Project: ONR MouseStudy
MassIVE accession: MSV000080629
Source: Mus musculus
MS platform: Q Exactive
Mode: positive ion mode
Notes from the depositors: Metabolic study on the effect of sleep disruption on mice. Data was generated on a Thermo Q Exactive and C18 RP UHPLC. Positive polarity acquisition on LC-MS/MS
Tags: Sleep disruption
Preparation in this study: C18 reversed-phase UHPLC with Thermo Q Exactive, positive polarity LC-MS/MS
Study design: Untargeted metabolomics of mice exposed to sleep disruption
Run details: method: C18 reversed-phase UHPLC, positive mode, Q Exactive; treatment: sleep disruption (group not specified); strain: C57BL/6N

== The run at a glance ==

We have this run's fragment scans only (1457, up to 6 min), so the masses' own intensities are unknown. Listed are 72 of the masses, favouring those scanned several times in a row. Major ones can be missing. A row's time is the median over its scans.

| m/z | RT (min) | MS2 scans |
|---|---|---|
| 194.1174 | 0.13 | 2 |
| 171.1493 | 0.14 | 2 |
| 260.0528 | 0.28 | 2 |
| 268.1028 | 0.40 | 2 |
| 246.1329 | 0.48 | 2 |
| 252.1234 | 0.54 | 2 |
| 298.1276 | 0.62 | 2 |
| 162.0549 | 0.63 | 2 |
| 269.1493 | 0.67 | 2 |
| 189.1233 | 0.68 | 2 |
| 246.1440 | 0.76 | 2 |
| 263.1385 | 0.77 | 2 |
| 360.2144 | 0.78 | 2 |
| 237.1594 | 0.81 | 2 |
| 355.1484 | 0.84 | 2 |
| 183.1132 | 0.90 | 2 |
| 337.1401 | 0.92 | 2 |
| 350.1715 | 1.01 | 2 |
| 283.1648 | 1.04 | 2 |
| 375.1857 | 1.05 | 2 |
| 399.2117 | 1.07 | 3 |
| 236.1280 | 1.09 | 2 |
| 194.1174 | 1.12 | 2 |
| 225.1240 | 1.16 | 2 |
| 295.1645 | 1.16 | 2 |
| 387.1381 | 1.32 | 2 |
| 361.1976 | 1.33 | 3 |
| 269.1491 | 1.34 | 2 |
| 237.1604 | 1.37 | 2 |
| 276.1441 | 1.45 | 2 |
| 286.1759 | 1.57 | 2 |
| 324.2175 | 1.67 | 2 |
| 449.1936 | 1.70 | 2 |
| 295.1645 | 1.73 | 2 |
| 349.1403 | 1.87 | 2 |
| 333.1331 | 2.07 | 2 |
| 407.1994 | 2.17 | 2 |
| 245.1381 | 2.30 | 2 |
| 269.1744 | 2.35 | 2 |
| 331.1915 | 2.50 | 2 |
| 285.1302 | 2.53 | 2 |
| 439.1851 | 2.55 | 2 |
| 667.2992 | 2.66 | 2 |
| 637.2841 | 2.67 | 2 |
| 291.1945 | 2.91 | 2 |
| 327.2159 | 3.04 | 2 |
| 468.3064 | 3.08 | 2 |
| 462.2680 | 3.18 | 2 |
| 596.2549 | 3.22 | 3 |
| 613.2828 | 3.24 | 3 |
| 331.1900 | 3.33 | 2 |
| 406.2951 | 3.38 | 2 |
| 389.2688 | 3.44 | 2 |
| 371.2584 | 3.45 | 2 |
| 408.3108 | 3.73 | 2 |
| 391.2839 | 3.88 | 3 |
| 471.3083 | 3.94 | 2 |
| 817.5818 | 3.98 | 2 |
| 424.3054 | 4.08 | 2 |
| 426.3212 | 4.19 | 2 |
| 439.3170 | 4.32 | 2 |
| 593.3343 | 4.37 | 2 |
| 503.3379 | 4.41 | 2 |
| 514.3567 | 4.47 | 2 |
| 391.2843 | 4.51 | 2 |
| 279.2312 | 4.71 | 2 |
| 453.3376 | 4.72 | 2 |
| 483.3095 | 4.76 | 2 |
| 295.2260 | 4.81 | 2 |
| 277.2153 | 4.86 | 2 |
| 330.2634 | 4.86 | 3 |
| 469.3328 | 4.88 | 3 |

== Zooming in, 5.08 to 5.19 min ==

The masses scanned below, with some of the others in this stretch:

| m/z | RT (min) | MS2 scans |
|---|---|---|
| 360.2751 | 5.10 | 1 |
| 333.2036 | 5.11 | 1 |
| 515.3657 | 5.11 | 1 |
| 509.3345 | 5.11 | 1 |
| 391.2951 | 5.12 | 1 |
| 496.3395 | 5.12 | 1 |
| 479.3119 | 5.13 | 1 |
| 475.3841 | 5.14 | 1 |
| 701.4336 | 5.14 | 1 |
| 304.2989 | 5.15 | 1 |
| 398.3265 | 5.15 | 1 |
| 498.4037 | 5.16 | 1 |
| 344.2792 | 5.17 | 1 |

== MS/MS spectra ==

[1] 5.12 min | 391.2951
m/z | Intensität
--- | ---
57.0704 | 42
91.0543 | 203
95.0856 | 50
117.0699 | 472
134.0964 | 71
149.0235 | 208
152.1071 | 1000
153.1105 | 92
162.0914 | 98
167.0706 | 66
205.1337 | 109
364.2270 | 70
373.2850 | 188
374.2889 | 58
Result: The ion is C23H39N2O3+. Class: Carboxylic acids and derivatives.
Peaks:
- 373.2850 C23H37N2O2+ loss of H2O
- 205.1337 C12H17N2O+
- 167.0706 C9H11O3+
- 162.0914 C10H12NO+
- 152.1071 C9H14NO+
- 149.0235 C8H5O3+
- 134.0964 C9H12N+
- 117.0699 C9H9+
- 95.0856 C7H11+
- 91.0543 C7H7+
- 57.0704 C4H9+

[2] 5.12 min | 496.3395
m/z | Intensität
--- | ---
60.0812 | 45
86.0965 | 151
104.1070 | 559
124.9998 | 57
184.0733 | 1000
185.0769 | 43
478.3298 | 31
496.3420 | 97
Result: lysophosphatidylcholine; LPC 16:0; C24H50NO7P; [M+H]+.
Peaks:
- 496.3420 C24H51NO7P+ (precursor)
- 184.0733 C5H15NO4P+
- 124.9998 C2H6O4P+
- 104.1070 C5H14NO+
- 86.0965 C5H12N+
- 60.0812 C3H10N+

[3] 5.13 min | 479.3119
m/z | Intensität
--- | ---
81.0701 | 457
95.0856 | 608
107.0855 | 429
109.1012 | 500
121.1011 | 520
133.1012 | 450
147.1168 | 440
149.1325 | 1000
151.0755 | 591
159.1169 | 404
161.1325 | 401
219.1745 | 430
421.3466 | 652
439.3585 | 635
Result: The ion is C29H44NaO4+. This ion alone may not settle the call.
Peaks:
- 219.1745 C15H23O+
- 161.1325 C12H17+
- 159.1169 C12H15+
- 151.0755 C9H11O2+
- 149.1325 C11H17+
- 147.1168 C11H15+
- 109.1012 C8H13+
- 107.0855 C8H11+
- 95.0856 C7H11+
- 81.0701 C6H9+

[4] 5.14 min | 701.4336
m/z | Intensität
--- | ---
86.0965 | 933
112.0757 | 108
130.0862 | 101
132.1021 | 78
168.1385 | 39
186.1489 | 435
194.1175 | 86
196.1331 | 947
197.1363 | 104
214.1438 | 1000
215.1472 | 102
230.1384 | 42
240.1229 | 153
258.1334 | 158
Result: Ion C34H61N4O11+, likely [M+NH4]+ of C34H57N3O11; structure open. Class: Peptidomimetics.
Peaks:
- 258.1334 C12H20NO5+
- 240.1229 C12H18NO4+
- 230.1384 C11H20NO4+
- 214.1438 C11H20NO3+
- 196.1331 C11H18NO2+
- 194.1175 C11H16NO2+
- 186.1489 C10H20NO2+
- 132.1021 C6H14NO2+
- 130.0862 C6H12NO2+
- 112.0757 C6H10NO+
- 86.0965 C5H12N+
Candidates for C34H57N3O11 [M+NH4]+, with the chance of each:
- CCC(C(=O)O)C1C(=O)OC(C(C)C)C(=O)N(C)C(C(C)C)C(=O)OC(C(C)C)C(=O)N(C)C(C(C)C)C(=O)OC(C(C)C)C(=O)N1C (in silico) 0.06
- CC(C)C1OC(=O)C(C(C)C)N(C)C(=O)C(C(C)C)OC(=O)C(C(C)CC(=O)O)N(C)C(=O)C(C(C)C)OC(=O)C(C(C)C)N(C)C1=O (in silico) 0.04
- CCC(C(=O)O)C1OC(=O)C(C(C)C)N(C)C(=O)C(C(C)C)OC(=O)C(C(C)C)N(C)C(=O)C(C(C)C)OC(=O)C(C(C)C)N(C)C1=O (in silico) 0.03
- something else 0.87

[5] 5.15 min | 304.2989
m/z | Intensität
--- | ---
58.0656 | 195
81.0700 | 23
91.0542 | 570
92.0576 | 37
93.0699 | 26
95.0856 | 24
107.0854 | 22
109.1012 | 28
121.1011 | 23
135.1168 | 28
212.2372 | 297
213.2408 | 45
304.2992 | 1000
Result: Benzododecinium, CCCCCCCCCCCC[N+](C)(C)Cc1ccccc1 or a close isomer (C21H38N, [M]+). Class: Benzene and substituted derivatives.
Peaks:
- 304.2992 C21H38N+ (precursor)
- 212.2372 C14H30N+ loss of C7H8
- 135.1168 C10H15+
- 109.1012 C8H13+
- 95.0856 C7H11+
- 93.0699 C7H9+
- 91.0542 C7H7+
- 81.0700 C6H9+
- 58.0656 C3H8N+

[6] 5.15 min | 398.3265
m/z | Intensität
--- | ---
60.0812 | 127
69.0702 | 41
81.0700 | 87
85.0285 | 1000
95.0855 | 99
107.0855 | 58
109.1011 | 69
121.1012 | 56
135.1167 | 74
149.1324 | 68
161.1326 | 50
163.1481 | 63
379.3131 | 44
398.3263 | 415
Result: Fragments are those of a acylcarnitine. Mass fits CAR 16:1, C23H43NO4, as [M+H]+. Double-bond position and branching are not determined.
Peaks:
- 398.3263 C23H44NO4+ (precursor)
- 163.1481 C12H19+
- 161.1326 C12H17+
- 149.1324 C11H17+
- 135.1167 C10H15+
- 109.1011 C8H13+
- 107.0855 C8H11+
- 95.0855 C7H11+
- 85.0285 C4H5O2+
- 81.0700 C6H9+
- 69.0702 C5H9+
- 60.0812 C3H10N+

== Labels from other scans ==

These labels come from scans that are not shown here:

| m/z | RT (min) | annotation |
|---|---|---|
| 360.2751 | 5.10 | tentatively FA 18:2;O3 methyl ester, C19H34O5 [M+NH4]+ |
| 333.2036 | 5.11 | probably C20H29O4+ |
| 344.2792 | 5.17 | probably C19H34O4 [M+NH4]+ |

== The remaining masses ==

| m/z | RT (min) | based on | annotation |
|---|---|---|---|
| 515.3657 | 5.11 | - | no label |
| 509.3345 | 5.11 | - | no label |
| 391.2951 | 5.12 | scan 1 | C23H39N2O3+ |
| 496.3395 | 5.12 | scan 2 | LPC 16:0, C24H50NO7P [M+H]+ |
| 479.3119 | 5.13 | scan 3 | probably C29H44NaO4+ |
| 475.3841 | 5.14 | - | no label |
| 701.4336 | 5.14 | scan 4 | probably C34H57N3O11 [M+NH4]+ |
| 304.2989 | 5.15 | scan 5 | Benzododecinium or an isomer, C21H38N [M]+, usually a lab contaminant |
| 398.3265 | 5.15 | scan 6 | CAR 16:1, C23H43NO4 [M+H]+ |
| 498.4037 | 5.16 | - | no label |